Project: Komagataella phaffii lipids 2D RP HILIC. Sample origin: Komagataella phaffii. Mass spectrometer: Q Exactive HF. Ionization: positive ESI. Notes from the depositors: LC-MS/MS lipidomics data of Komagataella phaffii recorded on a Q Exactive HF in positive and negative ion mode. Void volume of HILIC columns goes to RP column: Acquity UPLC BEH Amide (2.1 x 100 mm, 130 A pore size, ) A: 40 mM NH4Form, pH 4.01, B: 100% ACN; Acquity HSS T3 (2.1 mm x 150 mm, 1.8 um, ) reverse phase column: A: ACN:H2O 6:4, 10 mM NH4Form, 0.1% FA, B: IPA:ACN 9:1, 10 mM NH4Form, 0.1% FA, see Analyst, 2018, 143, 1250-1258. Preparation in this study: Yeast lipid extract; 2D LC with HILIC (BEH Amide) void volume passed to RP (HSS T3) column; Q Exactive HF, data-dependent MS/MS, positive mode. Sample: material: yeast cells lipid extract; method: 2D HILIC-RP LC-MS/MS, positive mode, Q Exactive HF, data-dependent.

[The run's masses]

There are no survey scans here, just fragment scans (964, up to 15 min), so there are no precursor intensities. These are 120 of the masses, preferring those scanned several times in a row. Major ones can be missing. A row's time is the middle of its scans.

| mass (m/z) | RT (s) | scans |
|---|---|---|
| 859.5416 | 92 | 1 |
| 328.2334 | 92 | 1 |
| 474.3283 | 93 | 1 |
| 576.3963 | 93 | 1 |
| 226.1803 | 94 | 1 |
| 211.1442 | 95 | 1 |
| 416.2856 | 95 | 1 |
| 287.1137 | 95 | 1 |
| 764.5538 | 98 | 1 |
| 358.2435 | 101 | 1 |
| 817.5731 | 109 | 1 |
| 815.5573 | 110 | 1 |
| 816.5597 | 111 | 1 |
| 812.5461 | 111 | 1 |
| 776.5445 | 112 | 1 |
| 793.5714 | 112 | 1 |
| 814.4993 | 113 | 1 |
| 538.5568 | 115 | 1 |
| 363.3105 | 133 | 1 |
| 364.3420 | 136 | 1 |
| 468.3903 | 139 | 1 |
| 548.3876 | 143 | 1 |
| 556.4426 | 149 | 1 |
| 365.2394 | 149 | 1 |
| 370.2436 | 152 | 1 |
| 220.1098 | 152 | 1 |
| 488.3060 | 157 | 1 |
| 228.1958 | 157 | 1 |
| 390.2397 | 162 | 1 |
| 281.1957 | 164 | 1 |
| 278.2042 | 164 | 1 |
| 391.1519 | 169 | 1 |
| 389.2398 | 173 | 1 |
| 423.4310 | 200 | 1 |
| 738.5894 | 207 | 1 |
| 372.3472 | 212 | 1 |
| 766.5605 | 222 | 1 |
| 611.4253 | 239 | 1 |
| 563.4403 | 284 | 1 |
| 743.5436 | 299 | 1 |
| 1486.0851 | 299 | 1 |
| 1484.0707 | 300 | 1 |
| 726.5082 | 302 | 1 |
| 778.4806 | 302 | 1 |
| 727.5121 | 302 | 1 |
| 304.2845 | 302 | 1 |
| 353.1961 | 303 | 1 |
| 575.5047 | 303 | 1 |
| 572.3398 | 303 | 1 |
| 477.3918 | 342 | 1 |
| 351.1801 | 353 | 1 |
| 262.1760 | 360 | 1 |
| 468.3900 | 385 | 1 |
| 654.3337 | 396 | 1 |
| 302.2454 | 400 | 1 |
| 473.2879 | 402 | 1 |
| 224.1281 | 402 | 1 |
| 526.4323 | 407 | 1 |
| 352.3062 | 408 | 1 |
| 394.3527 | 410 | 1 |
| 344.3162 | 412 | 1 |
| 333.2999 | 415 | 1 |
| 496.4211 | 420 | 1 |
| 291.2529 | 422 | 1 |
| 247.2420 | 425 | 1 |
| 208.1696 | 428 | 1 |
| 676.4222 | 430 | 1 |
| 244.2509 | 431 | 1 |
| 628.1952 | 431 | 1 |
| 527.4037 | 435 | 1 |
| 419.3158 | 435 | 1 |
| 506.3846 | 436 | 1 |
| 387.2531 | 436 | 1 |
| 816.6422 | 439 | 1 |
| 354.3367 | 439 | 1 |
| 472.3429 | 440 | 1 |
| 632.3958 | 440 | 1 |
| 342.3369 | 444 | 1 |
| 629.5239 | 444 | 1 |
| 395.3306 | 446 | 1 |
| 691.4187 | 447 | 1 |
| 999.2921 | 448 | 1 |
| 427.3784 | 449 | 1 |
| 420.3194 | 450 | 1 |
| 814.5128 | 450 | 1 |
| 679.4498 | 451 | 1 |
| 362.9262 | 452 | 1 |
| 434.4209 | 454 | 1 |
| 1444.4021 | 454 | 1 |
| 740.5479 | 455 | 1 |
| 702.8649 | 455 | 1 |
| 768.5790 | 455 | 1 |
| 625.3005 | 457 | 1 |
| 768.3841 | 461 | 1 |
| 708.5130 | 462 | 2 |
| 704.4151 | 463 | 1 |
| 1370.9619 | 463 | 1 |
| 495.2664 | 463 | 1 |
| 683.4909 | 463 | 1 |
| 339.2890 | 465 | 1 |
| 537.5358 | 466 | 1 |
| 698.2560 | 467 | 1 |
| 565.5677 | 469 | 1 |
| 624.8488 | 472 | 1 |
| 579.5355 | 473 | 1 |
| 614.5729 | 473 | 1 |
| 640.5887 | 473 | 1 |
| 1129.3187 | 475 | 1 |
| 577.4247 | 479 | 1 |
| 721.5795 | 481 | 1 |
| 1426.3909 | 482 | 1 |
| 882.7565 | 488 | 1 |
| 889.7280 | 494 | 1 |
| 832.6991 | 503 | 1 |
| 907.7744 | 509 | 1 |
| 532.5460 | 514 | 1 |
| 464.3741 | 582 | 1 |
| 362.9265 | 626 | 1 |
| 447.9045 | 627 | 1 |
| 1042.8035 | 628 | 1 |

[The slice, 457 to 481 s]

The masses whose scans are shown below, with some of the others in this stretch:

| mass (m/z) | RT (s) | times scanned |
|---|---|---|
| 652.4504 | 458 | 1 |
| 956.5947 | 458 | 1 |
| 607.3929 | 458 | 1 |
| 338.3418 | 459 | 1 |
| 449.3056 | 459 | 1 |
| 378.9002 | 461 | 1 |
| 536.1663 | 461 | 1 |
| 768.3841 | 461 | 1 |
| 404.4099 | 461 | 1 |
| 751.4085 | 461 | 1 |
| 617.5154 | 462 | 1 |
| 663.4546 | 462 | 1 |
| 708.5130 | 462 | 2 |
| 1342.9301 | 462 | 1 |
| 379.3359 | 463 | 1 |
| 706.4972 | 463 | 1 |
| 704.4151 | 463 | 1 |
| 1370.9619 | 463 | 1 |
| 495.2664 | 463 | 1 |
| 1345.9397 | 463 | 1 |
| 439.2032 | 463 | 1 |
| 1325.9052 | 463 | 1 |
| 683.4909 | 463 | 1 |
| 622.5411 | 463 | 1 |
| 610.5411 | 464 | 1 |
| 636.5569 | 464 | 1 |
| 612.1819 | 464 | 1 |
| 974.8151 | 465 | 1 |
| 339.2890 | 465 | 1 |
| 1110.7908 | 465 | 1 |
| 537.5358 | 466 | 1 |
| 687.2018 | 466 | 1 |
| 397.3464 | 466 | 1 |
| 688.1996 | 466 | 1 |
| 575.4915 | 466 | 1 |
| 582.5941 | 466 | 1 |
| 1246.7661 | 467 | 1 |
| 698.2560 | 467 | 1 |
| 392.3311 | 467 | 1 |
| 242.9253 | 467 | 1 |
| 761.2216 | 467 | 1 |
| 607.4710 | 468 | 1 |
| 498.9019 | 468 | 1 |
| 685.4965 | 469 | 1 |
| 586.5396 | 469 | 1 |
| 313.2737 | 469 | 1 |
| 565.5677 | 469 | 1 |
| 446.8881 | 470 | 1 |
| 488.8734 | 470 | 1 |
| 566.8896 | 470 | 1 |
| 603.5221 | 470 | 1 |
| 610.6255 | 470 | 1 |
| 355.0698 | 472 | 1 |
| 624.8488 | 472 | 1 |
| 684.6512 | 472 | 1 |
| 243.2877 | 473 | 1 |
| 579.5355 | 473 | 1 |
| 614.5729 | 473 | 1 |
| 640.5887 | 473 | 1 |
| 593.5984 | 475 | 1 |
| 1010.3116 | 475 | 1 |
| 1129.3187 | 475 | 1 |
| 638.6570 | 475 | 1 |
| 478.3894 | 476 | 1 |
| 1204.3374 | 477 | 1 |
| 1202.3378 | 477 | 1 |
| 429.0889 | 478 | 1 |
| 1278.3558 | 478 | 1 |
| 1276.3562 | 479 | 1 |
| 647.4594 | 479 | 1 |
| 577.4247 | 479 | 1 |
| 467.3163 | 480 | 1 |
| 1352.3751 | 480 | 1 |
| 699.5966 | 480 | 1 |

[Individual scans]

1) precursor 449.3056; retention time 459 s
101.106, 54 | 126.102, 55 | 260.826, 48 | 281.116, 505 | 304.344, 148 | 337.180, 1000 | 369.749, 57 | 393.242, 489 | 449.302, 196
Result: Mass differences fit C4H8 to 393.242. Formula candidates: C30H41O3+ 0.73. If C30H41O3+: fragments: 393.242 C26H33O3+, 337.180 C22H25O3+, 281.116 C18H17O3+.

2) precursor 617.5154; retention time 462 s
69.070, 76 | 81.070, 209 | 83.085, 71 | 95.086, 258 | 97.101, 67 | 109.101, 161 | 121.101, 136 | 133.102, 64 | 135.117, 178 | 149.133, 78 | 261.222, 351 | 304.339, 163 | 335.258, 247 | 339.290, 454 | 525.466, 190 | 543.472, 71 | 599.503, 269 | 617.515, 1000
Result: Best ion formula, uncertain: C39H69O5+. Estimated probability 0.70.
Peaks:
69.070 C5H9+
81.070 C6H9+
83.085 C6H11+
95.086 C7H11+
97.101 C7H13+
109.101 C8H13+
121.101 C9H13+
133.102 C10H13+
135.117 C10H15+
149.133 C11H17+
261.222 C18H29O+
335.258 C21H35O3+
339.290 C21H39O3+
525.466 C36H61O2+ (C3H8O3 lost)
599.503 C39H67O4+ (H2O lost)
617.515 C39H69O5+ (precursor)

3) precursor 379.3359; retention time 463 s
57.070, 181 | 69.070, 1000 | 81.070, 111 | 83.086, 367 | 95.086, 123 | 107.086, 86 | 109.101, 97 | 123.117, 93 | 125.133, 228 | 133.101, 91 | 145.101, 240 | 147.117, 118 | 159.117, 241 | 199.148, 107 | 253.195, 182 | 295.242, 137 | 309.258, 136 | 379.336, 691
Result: The ion is C28H43+. Estimated probability 1.00. Class: Steroids and steroid derivatives.
Structure candidates, most likely first:
Ergosterol, CC(C)C(C)C=CC(C)C1CCC2C3=CC=C4CC(O)CCC4(C)C3CCC21C as [M+H-H2O]+ (26%)
CC(C)C(C)C=CC(C)C1CCC2C3C(O)C=C4CC(O)CCC4(C)C3CCC12C as [M+H-2H2O]+ (8%)
CC1=C(C=CC2=CCCC3(C)C2CCC3C(C)C=CC(C)C(C)C)CC(O)CC1 as [M+H-H2O]+ (4%)
ergosta-7,22-diene-3beta,6beta-diol, CC(C)C(C)C=CC(C)C1CCC2C3=CC(O)C4CC(O)CCC4(C)C3CCC21C as [M+H-2H2O]+ (3%)
none of these (59%)
Peaks:
57.070 C4H9+
69.070 C5H9+
81.070 C6H9+
83.086 C6H11+
95.086 C7H11+
107.086 C8H11+
109.101 C8H13+
123.117 C9H15+
125.133 C9H17+
133.101 C10H13+
145.101 C11H13+
147.117 C11H15+
159.117 C12H15+
199.148 C15H19+
253.195 C19H25+
295.242 C22H31+ (C6H12 lost)
309.258 C23H33+ (C5H10 lost)
379.336 C28H43+ (precursor)

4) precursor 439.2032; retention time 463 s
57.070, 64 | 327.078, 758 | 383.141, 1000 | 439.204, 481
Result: Ion C26H32O4P+, likely [M+H]+ of C26H31O4P; structure open. Estimated probability 0.98.
Structure candidates for C26H31O4P [M+H]+, most likely first:
bis(4-tert-butylphenyl) phenyl phosphate, CC(C)(C)c1ccc(OP(=O)(Oc2ccccc2)Oc2ccc(C(C)(C)C)cc2)cc1 (16%)
bis(2-tert-butylphenyl) phenyl phosphate, CC(C)(C)c1ccccc1OP(=O)(Oc1ccccc1)Oc1ccccc1C(C)(C)C (15%)
(2,4-ditert-butylphenyl) diphenyl phosphate, CC(C)(C)c1ccc(OP(=O)(Oc2ccccc2)Oc2ccccc2)c(C(C)(C)C)c1 (5%)
bis(3-tert-butylphenyl) phenyl phosphate, CC(C)(C)c1cccc(OP(=O)(Oc2ccccc2)Oc2cccc(C(C)(C)C)c2)c1 (3%)
none of these (61%)
Peaks:
57.070 C4H9+
327.078 C18H16O4P+
383.141 C22H24O4P+ (C4H8 lost)
439.204 C26H32O4P+ (precursor)

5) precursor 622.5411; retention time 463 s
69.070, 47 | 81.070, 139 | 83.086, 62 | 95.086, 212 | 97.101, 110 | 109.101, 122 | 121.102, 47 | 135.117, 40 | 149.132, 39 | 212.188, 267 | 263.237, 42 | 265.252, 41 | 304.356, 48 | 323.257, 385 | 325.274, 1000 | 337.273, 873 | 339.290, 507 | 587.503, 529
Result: Level 3: DG 35:3 | C38H68O5 | [M+NH4]+. Only the total of carbons and double bonds is known.
Peaks:
69.070 C5H9+
81.070 C6H9+
83.086 C6H11+
95.086 C7H11+
97.101 C7H13+
109.101 C8H13+
121.102 C9H13+
263.237 C18H31O+
265.252 C18H33O+
323.257 C20H35O3+
325.274 C20H37O3+
337.273 C21H37O3+
339.290 C21H39O3+
587.503 C38H67O4+ (H2O + NH3 lost)

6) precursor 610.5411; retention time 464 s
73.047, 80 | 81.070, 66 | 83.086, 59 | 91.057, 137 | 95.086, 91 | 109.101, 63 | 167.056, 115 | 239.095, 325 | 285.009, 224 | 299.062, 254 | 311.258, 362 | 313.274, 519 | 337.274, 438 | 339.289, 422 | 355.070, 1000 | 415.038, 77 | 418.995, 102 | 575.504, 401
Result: The ion is C37H72NO5+.

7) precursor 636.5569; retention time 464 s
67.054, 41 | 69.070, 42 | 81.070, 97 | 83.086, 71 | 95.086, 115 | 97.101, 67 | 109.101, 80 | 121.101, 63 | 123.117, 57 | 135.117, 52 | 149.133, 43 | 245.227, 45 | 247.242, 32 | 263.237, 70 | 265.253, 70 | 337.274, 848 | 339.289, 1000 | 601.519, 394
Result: The fragments point to diacylglycerol: DG 18:1_18:2, C39H70O5, [M+NH4]+.
Peaks:
67.054 C5H7+
69.070 C5H9+
81.070 C6H9+
83.086 C6H11+
95.086 C7H11+
97.101 C7H13+
109.101 C8H13+
121.101 C9H13+
123.117 C9H15+
135.117 C10H15+
149.133 C11H17+
245.227 C18H29+
263.237 C18H31O+
265.253 C18H33O+
337.274 C21H37O3+
339.289 C21H39O3+
601.519 C39H69O4+ (H2O + NH3 lost)

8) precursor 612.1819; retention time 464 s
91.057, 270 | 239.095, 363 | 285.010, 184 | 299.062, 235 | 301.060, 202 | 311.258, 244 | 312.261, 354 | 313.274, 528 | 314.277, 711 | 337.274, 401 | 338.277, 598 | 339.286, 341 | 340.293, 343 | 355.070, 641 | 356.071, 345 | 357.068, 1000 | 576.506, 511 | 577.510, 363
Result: Not annotated.

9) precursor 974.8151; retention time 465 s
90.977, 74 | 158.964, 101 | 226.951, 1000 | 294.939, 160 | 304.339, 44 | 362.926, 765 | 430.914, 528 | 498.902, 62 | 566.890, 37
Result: Likely salt cluster ion. Estimated probability 0.88.

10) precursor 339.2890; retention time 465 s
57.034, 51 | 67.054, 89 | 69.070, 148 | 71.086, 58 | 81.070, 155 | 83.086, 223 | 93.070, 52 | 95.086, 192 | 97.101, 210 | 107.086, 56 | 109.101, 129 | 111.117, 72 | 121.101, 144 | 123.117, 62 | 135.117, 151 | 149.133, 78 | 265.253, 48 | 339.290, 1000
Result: The ion is C21H39O3+. Estimated probability 1.00. Class: Glycerolipids. May be an in-source fragment.
Peaks:
57.034 C3H5O+
67.054 C5H7+
69.070 C5H9+
71.086 C5H11+
81.070 C6H9+
83.086 C6H11+
93.070 C7H9+
95.086 C7H11+
97.101 C7H13+
107.086 C8H11+
109.101 C8H13+
111.117 C8H15+
121.101 C9H13+
123.117 C9H15+
135.117 C10H15+
149.133 C11H17+
265.253 C18H33O+ (C3H6O2 lost)
339.290 C21H39O3+ (precursor)

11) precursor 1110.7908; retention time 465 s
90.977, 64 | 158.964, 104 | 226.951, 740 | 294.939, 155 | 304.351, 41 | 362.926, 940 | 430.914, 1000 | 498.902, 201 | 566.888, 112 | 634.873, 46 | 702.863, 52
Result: Likely salt cluster ion. Estimated probability 0.90.

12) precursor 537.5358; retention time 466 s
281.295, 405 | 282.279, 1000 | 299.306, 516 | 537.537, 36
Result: The ion is C34H69N2O2+. Estimated probability 1.00. Class: Fatty Acyls.
Peaks:
281.295 C18H37N2+
282.279 C18H36NO+
299.306 C18H39N2O+
537.537 C34H69N2O2+ (precursor)

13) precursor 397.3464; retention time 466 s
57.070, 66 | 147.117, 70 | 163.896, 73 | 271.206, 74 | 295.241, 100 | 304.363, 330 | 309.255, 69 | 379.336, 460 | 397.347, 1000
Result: Best ion formula, uncertain: C28H45O+. Estimated probability 0.87.
Structure candidates for C28H44O [M+H]+, most likely first:
CC(C)=C(C)CCC(C)C1CCC2C3=CC=C4CC(O)CCC4(C)C3CCC21C (14%)
CC(CC1CCCCC1)C1CC=C2C3=C(CCC21C)C1(C)CCC(O)CC1CC3 (7%)
Ergosterin B1, CC(C)C(C)C=CC(C)C1CC=C2C3=C(CCC21C)C1(C)CCC(O)CC1CC3 (5%)
none of these (74%)
Peaks:
57.070 C4H9+
147.117 C11H15+
271.206 C19H27O+
379.336 C28H43+ (H2O lost)
397.347 C28H45O+ (precursor)

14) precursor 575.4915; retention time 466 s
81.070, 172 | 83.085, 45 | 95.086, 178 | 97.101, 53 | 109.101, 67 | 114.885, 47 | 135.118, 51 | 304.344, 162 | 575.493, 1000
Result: [M+K]+ of C34H68N2O2; a weak lead is N-[2-(hexadecanoylamino)ethyl]hexadecanamide, CCCCCCCCCCCCCCCC(=O)NCCNC(=O)CCCCCCCCCCCCCCC or something close to it. Estimated probability 0.66. Class: Fatty Acyls. Another ion of the same compound would help confirm this.
Peaks:
81.070 C6H9+
83.085 C6H11+
95.086 C7H11+
97.101 C7H13+
109.101 C8H13+
135.118 C10H15+
575.493 C34H68KN2O2+ (precursor)

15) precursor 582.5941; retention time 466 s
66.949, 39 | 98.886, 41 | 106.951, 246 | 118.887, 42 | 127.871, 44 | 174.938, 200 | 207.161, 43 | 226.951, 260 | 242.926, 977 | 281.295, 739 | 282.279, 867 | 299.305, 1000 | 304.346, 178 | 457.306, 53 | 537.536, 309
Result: The ion is C36H76N3O2+. Another ion of the same compound would help confirm this. Estimated probability 0.95.
Peaks:
281.295 C18H37N2+
282.279 C18H36NO+
299.305 C18H39N2O+
537.536 C34H69N2O2+ (C2H7N lost)

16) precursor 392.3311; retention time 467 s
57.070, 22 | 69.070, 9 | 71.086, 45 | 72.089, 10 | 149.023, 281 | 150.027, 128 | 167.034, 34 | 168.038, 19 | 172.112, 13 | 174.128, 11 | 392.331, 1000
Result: Small ions: 71.086 C5H11+, 57.070 C4H9+.

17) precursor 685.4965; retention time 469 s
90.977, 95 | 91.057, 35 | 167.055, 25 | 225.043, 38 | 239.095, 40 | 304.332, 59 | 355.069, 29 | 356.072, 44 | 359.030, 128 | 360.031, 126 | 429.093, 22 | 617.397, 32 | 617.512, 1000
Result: Formula candidates: C35H70N2NaO9+ 0.11.

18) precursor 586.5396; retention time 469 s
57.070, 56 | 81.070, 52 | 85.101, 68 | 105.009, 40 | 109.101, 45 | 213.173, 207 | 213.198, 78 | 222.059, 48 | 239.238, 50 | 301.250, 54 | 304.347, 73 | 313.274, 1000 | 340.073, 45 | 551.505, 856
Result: The ion is C35H72NO5+. Estimated probability 1.00. Class: Glycerolipids.
Peaks:
57.070 C4H9+
81.070 C6H9+
85.101 C6H13+
109.101 C8H13+
239.238 C16H31O+
313.274 C19H37O3+
551.505 C35H67O4+ (H2O + NH3 lost)

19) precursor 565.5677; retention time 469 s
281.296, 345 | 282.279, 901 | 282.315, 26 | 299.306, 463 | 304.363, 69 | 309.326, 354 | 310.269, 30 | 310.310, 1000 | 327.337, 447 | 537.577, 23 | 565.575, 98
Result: Likely N-[2-(hexadecanoylamino)ethyl]octadecanamide, CCCCCCCCCCCCCCCCCC(=O)NCCNC(=O)CCCCCCCCCCCCCCC or a close isomer (C36H72N2O2, [M+H]+). Estimated probability 0.73. Class: Fatty Acyls.
Peaks:
281.296 C18H37N2+
282.279 C18H36NO+
299.306 C18H39N2O+
309.326 C20H41N2+
310.310 C20H40NO+
327.337 C20H43N2O+

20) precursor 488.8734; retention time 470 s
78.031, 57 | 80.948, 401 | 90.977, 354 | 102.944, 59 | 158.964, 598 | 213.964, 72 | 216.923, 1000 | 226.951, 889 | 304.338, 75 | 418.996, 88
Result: Likely inorganic or metal-containing ion. Estimated probability 0.80.

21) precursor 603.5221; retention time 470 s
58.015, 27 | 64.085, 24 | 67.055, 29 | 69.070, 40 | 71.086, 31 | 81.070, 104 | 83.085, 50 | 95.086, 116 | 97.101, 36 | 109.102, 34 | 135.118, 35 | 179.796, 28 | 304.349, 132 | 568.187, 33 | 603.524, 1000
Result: Elutes with scan 19, and the two masses fit one molecule, C36H72N2O2, as [M+H]+ there and [M+K]+ here. Without that clue: Small ions: 135.118 C10H15+, 109.102 C8H13+, 97.101 C7H13+, 95.086 C7H11+, 83.085 C6H11+, 81.070 C6H9+, 71.086 C5H11+, 69.070 C5H9+, 67.055 C5H7+.

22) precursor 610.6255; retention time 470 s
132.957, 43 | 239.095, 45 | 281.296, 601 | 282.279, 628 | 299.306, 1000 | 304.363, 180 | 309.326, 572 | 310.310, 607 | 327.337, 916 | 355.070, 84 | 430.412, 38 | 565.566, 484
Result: The ion is C38H80N3O2+. Another ion of the same compound would help confirm this. Estimated probability 0.92.
Peaks:
281.296 C18H37N2+
282.279 C18H36NO+
299.306 C18H39N2O+
309.326 C20H41N2+
310.310 C20H40NO+
327.337 C20H43N2O+
565.566 C36H73N2O2+ (C2H7N lost)

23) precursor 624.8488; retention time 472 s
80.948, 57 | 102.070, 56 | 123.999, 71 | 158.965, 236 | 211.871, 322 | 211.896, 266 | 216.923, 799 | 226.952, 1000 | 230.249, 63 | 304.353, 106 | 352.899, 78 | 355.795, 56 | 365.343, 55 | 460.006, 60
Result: Likely inorganic or metal-containing ion. Estimated probability 0.65.

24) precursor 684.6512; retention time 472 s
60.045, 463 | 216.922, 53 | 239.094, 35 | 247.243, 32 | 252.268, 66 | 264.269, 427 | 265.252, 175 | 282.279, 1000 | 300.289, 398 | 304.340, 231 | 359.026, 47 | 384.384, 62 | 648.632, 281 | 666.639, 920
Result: The ion is C42H86NO5+. Estimated probability 1.00. Class: Sphingolipids.
Peaks:
60.045 C2H6NO+
252.268 C17H34N+
264.269 C18H34N+
265.252 C18H33O+
282.279 C18H36NO+
300.289 C18H38NO2+
384.384 C24H50NO2+
648.632 C42H82NO3+ (2 H2O lost)
666.639 C42H84NO4+ (H2O lost)

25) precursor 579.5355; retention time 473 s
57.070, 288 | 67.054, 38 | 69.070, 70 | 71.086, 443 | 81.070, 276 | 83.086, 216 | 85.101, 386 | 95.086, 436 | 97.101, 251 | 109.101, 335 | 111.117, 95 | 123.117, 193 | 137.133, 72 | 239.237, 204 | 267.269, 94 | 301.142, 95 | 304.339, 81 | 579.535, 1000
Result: The ion is C37H71O4+. Estimated probability 0.99. Class: Glycerolipids.
Peaks:
57.070 C4H9+
67.054 C5H7+
69.070 C5H9+
71.086 C5H11+
81.070 C6H9+
83.086 C6H11+
85.101 C6H13+
95.086 C7H11+
97.101 C7H13+
109.101 C8H13+
111.117 C8H15+
123.117 C9H15+
137.133 C10H17+
239.237 C16H31O+
267.269 C18H35O+
579.535 C37H71O4+ (precursor)

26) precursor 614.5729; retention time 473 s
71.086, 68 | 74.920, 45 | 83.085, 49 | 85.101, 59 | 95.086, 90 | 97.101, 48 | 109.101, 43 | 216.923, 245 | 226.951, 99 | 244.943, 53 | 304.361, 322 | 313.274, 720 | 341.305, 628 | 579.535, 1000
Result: DG 16:0_18:0, C37H72O5, [M+NH4]+; diacylglycerol by its class-specific fragments. Branching and the place of the chain on the backbone are not determined.
Peaks:
71.086 C5H11+
83.085 C6H11+
85.101 C6H13+
95.086 C7H11+
97.101 C7H13+
109.101 C8H13+
313.274 C19H37O3+
341.305 C21H41O3+
579.535 C37H71O4+ (H2O + NH3 lost)

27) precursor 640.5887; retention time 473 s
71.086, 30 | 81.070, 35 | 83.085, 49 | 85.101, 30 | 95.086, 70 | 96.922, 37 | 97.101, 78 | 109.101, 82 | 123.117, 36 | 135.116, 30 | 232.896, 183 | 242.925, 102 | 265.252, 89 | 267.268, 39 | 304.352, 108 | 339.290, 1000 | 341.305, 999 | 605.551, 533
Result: The fragments point to diacylglycerol: DG 18:0_18:1, C39H74O5, [M+NH4]+.
Peaks:
83.085 C6H11+
95.086 C7H11+
97.101 C7H13+
109.101 C8H13+
265.252 C18H33O+
339.290 C21H39O3+
341.305 C21H41O3+
605.551 C39H73O4+ (H2O + NH3 lost)

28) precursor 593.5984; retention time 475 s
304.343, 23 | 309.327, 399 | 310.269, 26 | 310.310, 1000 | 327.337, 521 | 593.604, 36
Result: The ion is C38H77N2O2+. Estimated probability 1.00. Class: Fatty Acyls.
Peaks:
309.327 C20H41N2+
310.310 C20H40NO+
327.337 C20H43N2O+
593.604 C38H77N2O2+ (precursor)

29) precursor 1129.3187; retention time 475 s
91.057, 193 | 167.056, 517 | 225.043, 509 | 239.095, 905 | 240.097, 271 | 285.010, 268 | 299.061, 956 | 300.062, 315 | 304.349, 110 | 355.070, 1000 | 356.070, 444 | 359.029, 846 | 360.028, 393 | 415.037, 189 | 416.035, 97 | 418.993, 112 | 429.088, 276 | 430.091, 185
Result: Likely siloxane background ion. Estimated probability 0.95.

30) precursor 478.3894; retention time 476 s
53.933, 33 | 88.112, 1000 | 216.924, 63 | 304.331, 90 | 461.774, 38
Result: The ion is C29H52NO4+. Estimated probability 0.94. Class: Steroids and steroid derivatives.
Peaks:
88.112 C5H14N+

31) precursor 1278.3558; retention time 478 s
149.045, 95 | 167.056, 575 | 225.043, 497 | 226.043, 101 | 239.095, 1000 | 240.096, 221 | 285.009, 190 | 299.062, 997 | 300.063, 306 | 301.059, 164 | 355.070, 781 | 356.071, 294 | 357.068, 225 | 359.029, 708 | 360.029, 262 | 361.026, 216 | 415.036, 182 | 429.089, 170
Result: Likely siloxane background ion. Estimated probability 0.95.

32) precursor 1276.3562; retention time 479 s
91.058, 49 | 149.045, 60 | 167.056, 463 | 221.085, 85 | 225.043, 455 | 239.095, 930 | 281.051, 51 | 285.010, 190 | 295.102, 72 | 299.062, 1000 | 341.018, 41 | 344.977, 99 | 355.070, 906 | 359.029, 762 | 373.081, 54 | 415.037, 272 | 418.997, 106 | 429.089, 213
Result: Likely siloxane background ion. Estimated probability 0.95.

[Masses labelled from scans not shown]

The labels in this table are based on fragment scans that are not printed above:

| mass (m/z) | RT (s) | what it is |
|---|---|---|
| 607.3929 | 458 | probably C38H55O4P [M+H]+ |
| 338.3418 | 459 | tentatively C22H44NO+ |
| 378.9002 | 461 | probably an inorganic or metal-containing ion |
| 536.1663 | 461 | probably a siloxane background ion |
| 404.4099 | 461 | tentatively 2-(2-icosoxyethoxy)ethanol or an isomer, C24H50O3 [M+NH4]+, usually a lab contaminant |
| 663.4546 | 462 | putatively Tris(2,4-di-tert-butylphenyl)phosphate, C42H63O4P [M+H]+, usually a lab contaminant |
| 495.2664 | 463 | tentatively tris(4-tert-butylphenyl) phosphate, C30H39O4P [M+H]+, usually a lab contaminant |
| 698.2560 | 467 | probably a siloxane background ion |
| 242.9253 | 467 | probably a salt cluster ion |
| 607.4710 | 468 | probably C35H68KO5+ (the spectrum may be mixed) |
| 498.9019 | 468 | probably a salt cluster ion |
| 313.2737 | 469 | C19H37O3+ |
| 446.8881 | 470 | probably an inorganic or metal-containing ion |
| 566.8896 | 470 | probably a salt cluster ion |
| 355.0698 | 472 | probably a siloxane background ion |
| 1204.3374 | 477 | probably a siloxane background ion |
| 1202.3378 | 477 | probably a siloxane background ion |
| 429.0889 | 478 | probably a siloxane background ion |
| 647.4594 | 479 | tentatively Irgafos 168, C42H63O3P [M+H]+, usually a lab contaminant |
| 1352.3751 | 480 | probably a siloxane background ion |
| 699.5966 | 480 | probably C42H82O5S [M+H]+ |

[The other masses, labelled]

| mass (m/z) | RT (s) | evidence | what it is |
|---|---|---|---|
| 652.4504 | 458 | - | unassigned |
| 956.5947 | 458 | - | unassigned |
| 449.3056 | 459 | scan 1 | unassigned |
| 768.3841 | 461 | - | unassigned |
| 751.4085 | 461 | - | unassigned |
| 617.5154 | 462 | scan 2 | tentatively C39H69O5+ |
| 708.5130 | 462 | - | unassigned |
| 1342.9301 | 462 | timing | probably [2M+NH4]+ of the molecule that gives 663.4546 (putatively Tris(2,4-di-tert-butylphenyl)phosphate), usually a lab contaminant |
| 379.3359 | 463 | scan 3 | C28H43+ |
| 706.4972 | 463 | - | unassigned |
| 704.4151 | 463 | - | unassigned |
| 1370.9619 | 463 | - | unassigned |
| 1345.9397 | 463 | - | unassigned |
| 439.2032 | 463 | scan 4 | probably C26H31O4P [M+H]+ |
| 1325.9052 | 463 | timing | probably [2M+H]+ of the molecule that gives 663.4546 (putatively Tris(2,4-di-tert-butylphenyl)phosphate), usually a lab contaminant |
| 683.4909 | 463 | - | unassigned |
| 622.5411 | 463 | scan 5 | DG 35:3, C38H68O5 [M+NH4]+ |
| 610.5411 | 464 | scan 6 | probably C37H72NO5+ |
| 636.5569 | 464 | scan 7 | DG 18:1_18:2, C39H70O5 [M+NH4]+ |
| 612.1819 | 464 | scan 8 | unassigned |
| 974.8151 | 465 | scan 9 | probably a salt cluster ion |
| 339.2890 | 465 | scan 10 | C21H39O3+ |
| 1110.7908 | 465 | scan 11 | probably a salt cluster ion |
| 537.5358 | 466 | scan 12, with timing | probably [M+H]+ of the molecule that gives 575.4915 (tentatively N-[2-(hexadecanoylamino)ethyl]hexadecanamide or an isomer), usually a lab contaminant |
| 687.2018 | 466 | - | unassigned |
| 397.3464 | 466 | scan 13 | tentatively C28H45O+ |
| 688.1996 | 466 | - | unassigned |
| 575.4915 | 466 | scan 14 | tentatively N-[2-(hexadecanoylamino)ethyl]hexadecanamide or an isomer, C34H68N2O2 [M+K]+, usually a lab contaminant |
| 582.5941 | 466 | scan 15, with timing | probably [M+NH4]+ of the molecule that gives 565.5677 (likely N-[2-(hexadecanoylamino)ethyl]octadecanamide or an isomer), usually a lab contaminant |
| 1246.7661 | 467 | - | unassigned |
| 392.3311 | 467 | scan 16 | unassigned |
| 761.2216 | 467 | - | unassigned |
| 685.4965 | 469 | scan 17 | unassigned |
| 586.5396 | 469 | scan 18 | C35H72NO5+ |
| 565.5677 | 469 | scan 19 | likely N-[2-(hexadecanoylamino)ethyl]octadecanamide or an isomer, C36H72N2O2 [M+H]+, usually a lab contaminant |
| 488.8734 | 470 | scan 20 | probably an inorganic or metal-containing ion |
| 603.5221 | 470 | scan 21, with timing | probably [M+K]+ of the molecule that gives 565.5677 (likely N-[2-(hexadecanoylamino)ethyl]octadecanamide or an isomer), usually a lab contaminant |
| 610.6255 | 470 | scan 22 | probably C38H80N3O2+ |
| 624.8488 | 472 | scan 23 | probably an inorganic or metal-containing ion |
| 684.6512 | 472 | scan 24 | C42H86NO5+ |
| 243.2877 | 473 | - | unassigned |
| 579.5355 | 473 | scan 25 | C37H71O4+ |
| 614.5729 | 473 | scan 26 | DG 16:0_18:0, C37H72O5 [M+NH4]+ |
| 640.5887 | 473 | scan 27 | DG 18:0_18:1, C39H74O5 [M+NH4]+ |
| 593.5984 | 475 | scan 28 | C38H77N2O2+ |
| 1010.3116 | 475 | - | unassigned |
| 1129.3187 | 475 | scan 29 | probably a siloxane background ion |
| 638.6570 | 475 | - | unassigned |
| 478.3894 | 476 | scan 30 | C29H52NO4+ |
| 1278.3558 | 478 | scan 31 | probably a siloxane background ion |
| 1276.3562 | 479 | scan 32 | probably a siloxane background ion |
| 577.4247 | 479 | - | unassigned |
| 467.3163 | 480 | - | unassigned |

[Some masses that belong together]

- At 462 s, 3 masses probably come from one molecule, putatively Tris(2,4-di-tert-butylphenyl)phosphate (C42H63O4P), usually a lab contaminant: 663.4546 [M+H]+, 1325.9052 [2M+H]+ and 1342.9301 [2M+NH4]+.
- At 466 s, 2 masses probably come from one molecule, tentatively N-[2-(hexadecanoylamino)ethyl]hexadecanamide or an isomer (C34H68N2O2), usually a lab contaminant: 575.4915 [M+K]+ and 537.5358 [M+H]+.
- At 469 s, 3 masses probably come from one molecule, likely N-[2-(hexadecanoylamino)ethyl]octadecanamide or an isomer (C36H72N2O2), usually a lab contaminant: 565.5677 [M+H]+, 582.5941 [M+NH4]+ and 603.5221 [M+K]+.